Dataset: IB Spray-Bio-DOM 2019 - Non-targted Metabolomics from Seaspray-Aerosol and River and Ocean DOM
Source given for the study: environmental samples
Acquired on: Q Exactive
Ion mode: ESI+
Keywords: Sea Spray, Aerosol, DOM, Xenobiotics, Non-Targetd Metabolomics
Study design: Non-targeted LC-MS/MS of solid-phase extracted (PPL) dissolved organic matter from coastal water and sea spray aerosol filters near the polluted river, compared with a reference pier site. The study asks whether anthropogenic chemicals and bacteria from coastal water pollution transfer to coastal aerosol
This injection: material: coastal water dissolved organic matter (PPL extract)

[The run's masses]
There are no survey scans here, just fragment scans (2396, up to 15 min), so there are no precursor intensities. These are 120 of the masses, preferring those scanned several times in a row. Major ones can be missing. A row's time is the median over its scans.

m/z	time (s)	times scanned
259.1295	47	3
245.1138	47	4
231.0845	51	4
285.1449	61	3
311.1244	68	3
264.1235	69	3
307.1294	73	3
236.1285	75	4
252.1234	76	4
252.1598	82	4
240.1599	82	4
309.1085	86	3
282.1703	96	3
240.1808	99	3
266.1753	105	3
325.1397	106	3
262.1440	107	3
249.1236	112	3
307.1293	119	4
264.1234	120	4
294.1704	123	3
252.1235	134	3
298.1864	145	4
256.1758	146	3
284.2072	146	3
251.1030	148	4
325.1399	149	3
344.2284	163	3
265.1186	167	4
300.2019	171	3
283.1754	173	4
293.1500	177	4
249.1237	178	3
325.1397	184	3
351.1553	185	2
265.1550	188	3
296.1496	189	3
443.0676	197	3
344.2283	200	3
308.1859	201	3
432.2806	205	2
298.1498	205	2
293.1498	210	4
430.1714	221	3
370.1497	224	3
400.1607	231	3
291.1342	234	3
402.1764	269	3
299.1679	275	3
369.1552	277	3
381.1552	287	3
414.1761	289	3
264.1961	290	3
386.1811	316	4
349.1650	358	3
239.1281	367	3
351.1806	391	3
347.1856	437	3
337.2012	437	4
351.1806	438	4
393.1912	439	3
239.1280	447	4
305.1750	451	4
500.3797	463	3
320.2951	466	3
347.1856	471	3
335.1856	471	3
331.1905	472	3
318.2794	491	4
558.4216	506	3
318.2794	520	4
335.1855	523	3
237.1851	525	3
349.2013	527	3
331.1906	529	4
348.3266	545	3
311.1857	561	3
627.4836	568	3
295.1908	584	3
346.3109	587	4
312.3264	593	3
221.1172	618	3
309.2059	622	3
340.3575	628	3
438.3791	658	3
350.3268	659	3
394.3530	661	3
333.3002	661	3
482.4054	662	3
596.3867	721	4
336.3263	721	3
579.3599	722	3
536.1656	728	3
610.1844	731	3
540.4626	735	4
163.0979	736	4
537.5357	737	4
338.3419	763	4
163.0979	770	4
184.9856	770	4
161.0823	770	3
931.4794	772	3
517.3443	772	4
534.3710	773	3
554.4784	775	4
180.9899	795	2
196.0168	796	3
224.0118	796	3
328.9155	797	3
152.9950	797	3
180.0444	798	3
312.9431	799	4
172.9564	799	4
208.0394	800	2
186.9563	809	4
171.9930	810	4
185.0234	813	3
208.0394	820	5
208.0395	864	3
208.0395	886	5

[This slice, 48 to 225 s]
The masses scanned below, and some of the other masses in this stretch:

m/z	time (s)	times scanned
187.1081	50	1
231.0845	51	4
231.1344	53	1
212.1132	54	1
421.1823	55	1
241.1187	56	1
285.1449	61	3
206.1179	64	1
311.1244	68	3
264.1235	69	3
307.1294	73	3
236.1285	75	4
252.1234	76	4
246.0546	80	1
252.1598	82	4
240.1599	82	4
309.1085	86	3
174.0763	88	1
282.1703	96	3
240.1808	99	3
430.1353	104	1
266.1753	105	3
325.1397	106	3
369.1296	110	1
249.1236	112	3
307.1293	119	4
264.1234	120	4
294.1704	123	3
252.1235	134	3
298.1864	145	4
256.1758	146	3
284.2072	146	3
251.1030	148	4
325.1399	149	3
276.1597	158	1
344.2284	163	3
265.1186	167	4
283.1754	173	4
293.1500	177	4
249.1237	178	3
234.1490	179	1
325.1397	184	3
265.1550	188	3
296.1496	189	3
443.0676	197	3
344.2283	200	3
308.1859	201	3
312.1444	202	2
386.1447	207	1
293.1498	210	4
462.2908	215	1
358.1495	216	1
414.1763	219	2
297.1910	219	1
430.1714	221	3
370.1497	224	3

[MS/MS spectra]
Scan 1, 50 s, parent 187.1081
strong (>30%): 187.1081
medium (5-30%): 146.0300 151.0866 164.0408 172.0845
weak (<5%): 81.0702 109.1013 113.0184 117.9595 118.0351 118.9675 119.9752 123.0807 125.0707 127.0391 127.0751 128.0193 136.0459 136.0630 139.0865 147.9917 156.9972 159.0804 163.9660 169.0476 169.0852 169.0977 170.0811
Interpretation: The ion is C8H15N2O3+. May be an in-source fragment.

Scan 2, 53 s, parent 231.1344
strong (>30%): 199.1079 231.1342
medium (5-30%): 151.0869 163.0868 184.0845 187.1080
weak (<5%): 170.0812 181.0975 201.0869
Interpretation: Likely formula C10H18N2O4 ([M+H]+, ion C10H19N2O4+). Confidence 0.97.
Ranked candidates for C10H18N2O4 [M+H]+: COC1=C(NCCO)CC(O)(CO)CC1=N (in silico) (0.21); not listed (0.79)
Peaks: 231.1342 C10H19N2O4+ precursor; 199.1079 C9H15N2O3+; 187.1080 C8H15N2O3+; 163.0868 C9H11N2O+; 151.0869 C8H11N2O+

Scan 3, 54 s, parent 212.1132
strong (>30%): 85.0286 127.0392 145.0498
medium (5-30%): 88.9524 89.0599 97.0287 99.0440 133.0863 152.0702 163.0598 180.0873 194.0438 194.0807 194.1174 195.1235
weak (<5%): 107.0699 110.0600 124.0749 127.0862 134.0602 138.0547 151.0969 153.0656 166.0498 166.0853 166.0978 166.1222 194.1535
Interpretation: Likely formula C7H14O6 ([M+NH4]+, ion C7H18NO6+). Confidence 0.94.
Peaks: 180.0873 C6H14NO5+; 163.0598 C6H11O5+; 145.0498 C6H9O4+; 133.0863 C6H13O3+; 127.0392 C6H7O3+; 99.0440 C5H7O2+; 97.0287 C5H5O2+; 89.0599 C4H9O2+; 85.0286 C4H5O2+

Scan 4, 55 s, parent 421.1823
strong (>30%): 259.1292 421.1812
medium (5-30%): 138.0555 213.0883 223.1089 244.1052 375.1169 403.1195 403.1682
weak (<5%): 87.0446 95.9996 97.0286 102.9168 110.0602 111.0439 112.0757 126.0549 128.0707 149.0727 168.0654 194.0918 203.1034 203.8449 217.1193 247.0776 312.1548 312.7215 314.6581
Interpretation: Losses from the precursor: C6H10O5 to 259.1292. Small ions: 168.0654 C8H10NO3+, 138.0555 C7H8NO2+, 128.0707 C6H10NO2+, 126.0549 C6H8NO2+, 112.0757 C6H10NO+, 111.0439 C6H7O2+, 110.0602 C6H8NO+, 97.0286 C5H5O2+, 87.0446 C4H7O2+. Ranked ion formulas (unconfirmed): C17H29N2O10+, score 0.40.

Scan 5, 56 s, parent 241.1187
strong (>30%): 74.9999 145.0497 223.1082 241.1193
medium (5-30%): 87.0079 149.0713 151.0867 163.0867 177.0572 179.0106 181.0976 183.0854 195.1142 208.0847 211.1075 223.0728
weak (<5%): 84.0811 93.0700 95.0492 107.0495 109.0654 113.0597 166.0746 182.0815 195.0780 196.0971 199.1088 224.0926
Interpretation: Tentative composition C11H17N2O4+. Confidence 0.89.
Peaks: 241.1193 C11H17N2O4+ precursor; 224.0926 C11H14NO4+; 223.1082 C11H15N2O3+; 211.1075 C10H15N2O3+; 208.0847 C10H12N2O3+•; 196.0971 C10H14NO3+; 182.0815 C9H12NO3+; 181.0976 C9H13N2O2+; 163.0867 C9H11N2O+; 151.0867 C8H11N2O+; 149.0713 C8H9N2O+; 145.0497 C6H9O4+; 113.0597 C6H9O2+; 109.0654 C7H9O+; 95.0492 C6H7O+; 87.0079 C3H3O3+; 84.0811 C5H10N+

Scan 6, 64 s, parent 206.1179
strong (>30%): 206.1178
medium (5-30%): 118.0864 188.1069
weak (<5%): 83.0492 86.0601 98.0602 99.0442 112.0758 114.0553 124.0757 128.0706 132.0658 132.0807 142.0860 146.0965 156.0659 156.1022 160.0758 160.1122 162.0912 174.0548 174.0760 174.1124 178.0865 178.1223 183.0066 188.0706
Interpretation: The ion is C12H16NO2+. Confidence 0.93.
Peaks: 206.1178 C12H16NO2+ precursor; 188.1069 C12H14NO+; 178.0865 C10H12NO2+; 160.1122 C11H14N+; 160.0758 C10H10NO+; 156.1022 C8H14NO2+; 146.0965 C10H12N+; 142.0860 C7H12NO2+; 132.0807 C9H10N+; 128.0706 C6H10NO2+; 124.0757 C7H10NO+; 118.0864 C5H12NO2+; 114.0553 C5H8NO2+; 112.0758 C6H10NO+; 99.0442 C5H7O2+; 98.0602 C5H8NO+; 86.0601 C4H8NO+; 83.0492 C5H7O+

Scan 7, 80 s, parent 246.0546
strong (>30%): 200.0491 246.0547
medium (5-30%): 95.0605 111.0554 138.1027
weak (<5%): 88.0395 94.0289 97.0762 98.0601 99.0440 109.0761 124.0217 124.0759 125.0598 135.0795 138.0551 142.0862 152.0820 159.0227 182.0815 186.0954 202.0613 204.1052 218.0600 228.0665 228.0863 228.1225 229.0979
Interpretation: Tentative composition C8H12N3O4S+. Confidence 0.89.
Peaks: 246.0547 C8H12N3O4S+ precursor; 218.0600 C7H12N3O3S+; 200.0491 C7H10N3O2S+; 152.0820 C7H10N3O+; 142.0862 C7H12NO2+; 138.1027 C7H12N3+; 125.0598 C7H9O2+; 124.0217 C6H6NS+; 111.0554 C5H7N2O+; 109.0761 C6H9N2+; 98.0601 C5H8NO+; 97.0762 C5H9N2+; 95.0605 C5H7N2+; 88.0395 C3H6NO2+

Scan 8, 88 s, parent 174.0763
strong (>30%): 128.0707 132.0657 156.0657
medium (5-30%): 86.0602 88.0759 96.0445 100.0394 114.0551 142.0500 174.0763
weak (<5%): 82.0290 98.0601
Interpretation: Likely formula C7H11NO4 ([M+H]+, ion C7H12NO4+). Confidence 1.00. Likely class: Carboxylic acids and derivatives.
Peaks: 174.0763 C7H12NO4+ precursor; 156.0657 C7H10NO3+; 142.0500 C6H8NO3+; 132.0657 C5H10NO3+; 128.0707 C6H10NO2+; 114.0551 C5H8NO2+; 100.0394 C4H6NO2+; 98.0601 C5H8NO+; 96.0445 C5H6NO+; 88.0759 C4H10NO+; 86.0602 C4H8NO+

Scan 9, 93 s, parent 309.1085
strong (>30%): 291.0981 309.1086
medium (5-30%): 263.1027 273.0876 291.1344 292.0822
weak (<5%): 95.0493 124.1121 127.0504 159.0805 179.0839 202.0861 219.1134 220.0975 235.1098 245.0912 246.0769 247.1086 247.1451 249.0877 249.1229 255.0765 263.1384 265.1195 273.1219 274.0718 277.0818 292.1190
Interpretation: The ion is C14H17N2O6+. Confidence 1.00.
Peaks: 309.1086 C14H17N2O6+ precursor; 292.0822 C14H14NO6+; 291.0981 C14H15N2O5+; 277.0818 C13H13N2O5+; 274.0718 C14H12NO5+; 273.0876 C14H13N2O4+; 265.1195 C13H17N2O4+; 263.1027 C13H15N2O4+; 255.0765 C14H11N2O3+; 249.0877 C12H13N2O4+; 247.1086 C13H15N2O3+; 246.0769 C13H12NO4+; 220.0975 C12H14NO3+; 219.1134 C12H15N2O2+; 202.0861 C12H12NO2+; 159.0805 C11H11O+; 127.0504 C5H7N2O2+; 124.1121 C8H14N+; 95.0493 C6H7O+

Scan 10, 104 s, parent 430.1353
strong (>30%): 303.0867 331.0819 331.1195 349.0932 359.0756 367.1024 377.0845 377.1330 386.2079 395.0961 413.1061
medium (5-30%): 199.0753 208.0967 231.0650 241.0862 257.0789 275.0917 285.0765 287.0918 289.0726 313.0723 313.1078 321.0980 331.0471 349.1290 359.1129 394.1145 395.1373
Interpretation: The ion is C18H24NO11+.

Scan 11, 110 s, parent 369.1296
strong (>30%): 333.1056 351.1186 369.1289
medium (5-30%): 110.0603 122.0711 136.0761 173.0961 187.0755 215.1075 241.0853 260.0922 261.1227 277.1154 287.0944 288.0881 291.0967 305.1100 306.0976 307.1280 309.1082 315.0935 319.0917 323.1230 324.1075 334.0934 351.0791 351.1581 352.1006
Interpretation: The ion is C16H21N2O8+. Confidence 0.94.
Peaks: 369.1289 C16H21N2O8+ precursor; 351.1186 C16H19N2O7+; 334.0934 C16H16NO7+; 324.1075 C15H18NO7+; 309.1082 C14H17N2O6+; 306.0976 C15H16NO6+; 305.1100 C12H19NO8+•; 261.1227 C14H17N2O3+; 260.0922 C14H14NO4+; 241.0853 C15H13O3+; 215.1075 C14H15O2+; 187.0755 C12H11O2+; 173.0961 C12H13O+; 136.0761 C8H10NO+; 110.0603 C6H8NO+

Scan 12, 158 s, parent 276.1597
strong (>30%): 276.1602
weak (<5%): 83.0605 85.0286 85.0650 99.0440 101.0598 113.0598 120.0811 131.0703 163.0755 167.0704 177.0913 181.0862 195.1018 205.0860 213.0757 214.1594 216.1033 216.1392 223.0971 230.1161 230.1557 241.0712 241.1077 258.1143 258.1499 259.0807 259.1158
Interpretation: The ion is C16H22NO3+. Confidence 1.00.
Peaks: 276.1602 C16H22NO3+ precursor; 258.1499 C16H20NO2+; 216.1392 C14H18NO+; 214.1594 C15H20N+; 205.0860 C12H13O3+; 195.1018 C11H15O3+; 181.0862 C10H13O3+; 177.0913 C11H13O2+; 167.0704 C9H11O3+; 163.0755 C10H11O2+; 131.0703 C6H11O3+; 120.0811 C8H10N+; 113.0598 C6H9O2+; 101.0598 C5H9O2+; 99.0440 C5H7O2+; 85.0650 C5H9O+; 85.0286 C4H5O2+

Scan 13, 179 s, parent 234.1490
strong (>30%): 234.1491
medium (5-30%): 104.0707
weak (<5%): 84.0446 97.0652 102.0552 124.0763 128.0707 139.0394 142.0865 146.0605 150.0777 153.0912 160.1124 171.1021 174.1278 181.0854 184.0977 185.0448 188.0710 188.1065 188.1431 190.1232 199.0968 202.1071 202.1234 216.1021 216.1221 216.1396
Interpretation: The ion is C14H20NO2+. Confidence 0.97.
Peaks: 234.1491 C14H20NO2+ precursor; 202.1234 C13H16NO+; 190.1232 C12H16NO+; 188.1431 C13H18N+; 188.1065 C12H14NO+; 174.1278 C12H16N+; 160.1124 C11H14N+; 153.0912 C9H13O2+; 146.0605 C9H8NO+; 142.0865 C7H12NO2+; 128.0707 C6H10NO2+; 124.0763 C7H10NO+; 104.0707 C4H10NO2+; 102.0552 C4H8NO2+; 97.0652 C6H9O+; 84.0446 C4H6NO+

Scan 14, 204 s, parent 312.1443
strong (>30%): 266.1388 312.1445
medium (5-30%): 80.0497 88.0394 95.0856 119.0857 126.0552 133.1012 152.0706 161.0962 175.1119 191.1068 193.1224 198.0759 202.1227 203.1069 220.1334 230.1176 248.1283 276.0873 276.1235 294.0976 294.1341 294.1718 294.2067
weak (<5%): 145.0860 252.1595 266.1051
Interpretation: Likely formula C15H21NO6 ([M+H]+, ion C15H22NO6+). Confidence 0.99.
Ranked candidates for C15H21NO6 [M+H]+: Domoic acid, CC(=CC=CC(C)C(=O)O)C1CNC(C(=O)O)C1CC(=O)O (0.11); not listed (0.89)
Peaks: 312.1445 C15H22NO6+ precursor; 294.1341 C15H20NO5+; 276.1235 C15H18NO4+; 266.1388 C14H20NO4+; 248.1283 C14H18NO3+; 230.1176 C14H16NO2+; 220.1334 C13H18NO2+; 203.1069 C13H15O2+; 202.1227 C13H16NO+; 198.0759 C9H12NO4+; 193.1224 C12H17O2+; 191.1068 C12H15O2+; 175.1119 C12H15O+; 161.0962 C11H13O+; 152.0706 C8H10NO2+; 145.0860 C7H13O3+; 133.1012 C10H13+; 126.0552 C6H8NO2+; 119.0857 C9H11+; 95.0856 C7H11+; 88.0394 C3H6NO2+; 80.0497 C5H6N+

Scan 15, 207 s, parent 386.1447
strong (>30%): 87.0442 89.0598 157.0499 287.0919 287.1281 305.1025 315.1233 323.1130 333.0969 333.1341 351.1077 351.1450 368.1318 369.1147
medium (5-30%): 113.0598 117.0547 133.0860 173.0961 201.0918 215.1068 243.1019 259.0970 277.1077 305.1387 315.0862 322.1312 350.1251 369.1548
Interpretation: Likely formula C17H20O9 ([M+NH4]+, ion C17H24NO9+). Confidence 0.93.
Peaks: 351.1077 C17H19O8+; 333.0969 C17H17O7+; 323.1130 C16H19O7+; 315.0862 C17H15O6+; 305.1025 C16H17O6+; 287.0919 C16H15O5+; 277.1077 C15H17O5+; 259.0970 C15H15O4+; 243.1019 C15H15O3+; 215.1068 C14H15O2+; 201.0918 C13H13O2+; 173.0961 C12H13O+; 157.0499 C7H9O4+; 133.0860 C6H13O3+; 117.0547 C5H9O3+; 113.0598 C6H9O2+; 89.0598 C4H9O2+; 87.0442 C4H7O2+

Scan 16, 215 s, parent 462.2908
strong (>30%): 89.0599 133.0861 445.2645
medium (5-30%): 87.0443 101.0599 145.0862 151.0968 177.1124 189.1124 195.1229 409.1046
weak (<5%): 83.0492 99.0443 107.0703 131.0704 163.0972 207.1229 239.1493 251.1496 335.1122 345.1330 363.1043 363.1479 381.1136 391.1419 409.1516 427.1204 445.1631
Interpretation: Likely formula C19H40O11 ([M+NH4]+, ion C19H44NO11+). Confidence 1.00.
Peaks: 445.2645 C19H41O11+; 251.1496 C11H23O6+; 195.1229 C8H19O5+; 189.1124 C9H17O4+; 177.1124 C8H17O4+; 151.0968 C6H15O4+; 145.0862 C7H13O3+; 133.0861 C6H13O3+; 101.0599 C5H9O2+; 89.0599 C4H9O2+; 87.0443 C4H7O2+

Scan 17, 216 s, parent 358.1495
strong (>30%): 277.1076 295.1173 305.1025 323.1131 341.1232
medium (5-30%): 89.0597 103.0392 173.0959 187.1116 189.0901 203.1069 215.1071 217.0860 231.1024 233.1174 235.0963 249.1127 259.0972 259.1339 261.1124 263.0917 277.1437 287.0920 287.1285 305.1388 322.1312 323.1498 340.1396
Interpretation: The ion is C16H24NO8+. Confidence 1.00.
Peaks: 341.1232 C16H21O8+; 340.1396 C16H22NO7+; 323.1131 C16H19O7+; 305.1025 C16H17O6+; 295.1173 C15H19O6+; 287.0920 C16H15O5+; 277.1076 C15H17O5+; 263.0917 C14H15O5+; 261.1124 C15H17O4+; 259.0972 C15H15O4+; 249.1127 C14H17O4+; 235.0963 C13H15O4+; 233.1174 C14H17O3+; 231.1024 C14H15O3+; 217.0860 C13H13O3+; 215.1071 C14H15O2+; 203.1069 C13H15O2+; 187.1116 C13H15O+; 173.0959 C12H13O+; 103.0392 C4H7O3+; 89.0597 C4H9O2+

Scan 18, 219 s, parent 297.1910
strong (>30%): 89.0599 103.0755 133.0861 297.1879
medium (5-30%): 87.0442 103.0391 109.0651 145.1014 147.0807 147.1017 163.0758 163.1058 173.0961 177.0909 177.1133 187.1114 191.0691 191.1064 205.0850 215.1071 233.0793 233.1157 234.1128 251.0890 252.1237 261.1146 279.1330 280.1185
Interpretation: Likely formula C13H28O7 ([M+H]+, ion C13H29O7+). Confidence 0.98.
Ranked candidates for C13H28O7 [M+H]+: hexaethylene glycol monomethyl ether, COCCOCCOCCOCCOCCOCCO (0.46); not listed (0.54)
Peaks: 297.1879 C13H29O7+ precursor; 177.1133 C8H17O4+; 163.0758 C10H11O2+; 147.1017 C7H15O3+; 147.0807 C10H11O+; 145.1014 C11H13+; 133.0861 C6H13O3+; 109.0651 C7H9O+; 103.0755 C5H11O2+; 103.0391 C4H7O3+; 89.0599 C4H9O2+; 87.0442 C4H7O2+

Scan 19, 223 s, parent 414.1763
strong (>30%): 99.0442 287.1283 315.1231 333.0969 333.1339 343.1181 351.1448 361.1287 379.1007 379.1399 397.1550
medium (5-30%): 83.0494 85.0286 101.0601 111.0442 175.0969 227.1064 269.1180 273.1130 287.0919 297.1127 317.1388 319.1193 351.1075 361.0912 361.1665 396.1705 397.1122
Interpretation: Losses from the precursor: H2O + NH3 to 379.1399. Ranked ion formulas (unconfirmed): C19H28NO9+, score 0.52. Top candidate: [M+NH4]+ of C19H24O9. If C19H28NO9+: peaks explained: 379.1399 C19H23O8+, 361.1287 C19H21O7+, 351.1448 C18H23O7+, 351.1075 C17H19O8+, 343.1181 C19H19O6+, 333.1339 C18H21O6+, 333.0969 C17H17O7+, 317.1388 C18H21O5+, 315.1231 C18H19O5+, 297.1127 C18H17O4+, 287.1283 C17H19O4+, 287.0919 C16H15O5+, 273.1130 C16H17O4+, 269.1180 C17H17O3+, 227.1064 C15H15O2+, 175.0969 C8H15O4+, 111.0442 C6H7O2+, 101.0601 C5H9O2+, 99.0442 C5H7O2+, 85.0286 C4H5O2+, 83.0494 C5H7O+.

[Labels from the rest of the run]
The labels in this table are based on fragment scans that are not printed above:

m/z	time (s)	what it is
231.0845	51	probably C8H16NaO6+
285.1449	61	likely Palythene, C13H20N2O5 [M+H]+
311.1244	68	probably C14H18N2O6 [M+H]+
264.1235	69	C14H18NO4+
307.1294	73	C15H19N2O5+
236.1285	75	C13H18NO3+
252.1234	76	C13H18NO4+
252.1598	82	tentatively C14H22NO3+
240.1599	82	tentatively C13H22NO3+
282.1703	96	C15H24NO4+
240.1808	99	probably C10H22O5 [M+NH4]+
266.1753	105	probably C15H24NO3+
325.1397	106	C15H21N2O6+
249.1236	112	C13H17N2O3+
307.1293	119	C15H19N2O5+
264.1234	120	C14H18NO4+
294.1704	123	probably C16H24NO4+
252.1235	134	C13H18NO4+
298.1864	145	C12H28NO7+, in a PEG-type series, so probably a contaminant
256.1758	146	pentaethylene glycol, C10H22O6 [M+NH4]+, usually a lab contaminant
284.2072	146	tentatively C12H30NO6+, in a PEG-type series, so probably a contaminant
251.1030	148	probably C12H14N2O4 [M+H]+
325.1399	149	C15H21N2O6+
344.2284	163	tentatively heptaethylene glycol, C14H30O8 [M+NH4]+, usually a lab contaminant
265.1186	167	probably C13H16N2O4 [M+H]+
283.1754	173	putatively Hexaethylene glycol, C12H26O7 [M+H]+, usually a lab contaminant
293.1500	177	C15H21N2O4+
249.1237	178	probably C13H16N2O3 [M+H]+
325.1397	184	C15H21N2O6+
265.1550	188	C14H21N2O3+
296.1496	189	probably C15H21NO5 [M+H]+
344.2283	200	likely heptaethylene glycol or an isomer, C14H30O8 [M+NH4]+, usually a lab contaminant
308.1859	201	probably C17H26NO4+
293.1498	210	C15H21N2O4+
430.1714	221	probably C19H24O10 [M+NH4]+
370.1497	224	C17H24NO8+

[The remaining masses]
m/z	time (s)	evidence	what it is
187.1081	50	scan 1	probably C8H15N2O3+
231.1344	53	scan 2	probably C10H18N2O4 [M+H]+
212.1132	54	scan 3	probably C7H14O6 [M+NH4]+
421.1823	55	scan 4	unassigned
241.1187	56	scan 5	tentatively C11H17N2O4+
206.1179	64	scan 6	C12H16NO2+
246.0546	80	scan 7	tentatively C8H12N3O4S+
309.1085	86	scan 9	C14H17N2O6+
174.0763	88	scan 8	probably C7H11NO4 [M+H]+
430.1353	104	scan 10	probably C18H24NO11+
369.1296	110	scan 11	C16H21N2O8+
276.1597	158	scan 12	C16H22NO3+
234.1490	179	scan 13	C14H20NO2+
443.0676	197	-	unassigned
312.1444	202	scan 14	probably C15H21NO6 [M+H]+
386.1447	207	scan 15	probably C17H20O9 [M+NH4]+
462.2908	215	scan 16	probably C19H40O11 [M+NH4]+, in a PEG-type series, so probably a contaminant
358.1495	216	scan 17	C16H24NO8+
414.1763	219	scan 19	unassigned
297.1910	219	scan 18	probably C13H28O7 [M+H]+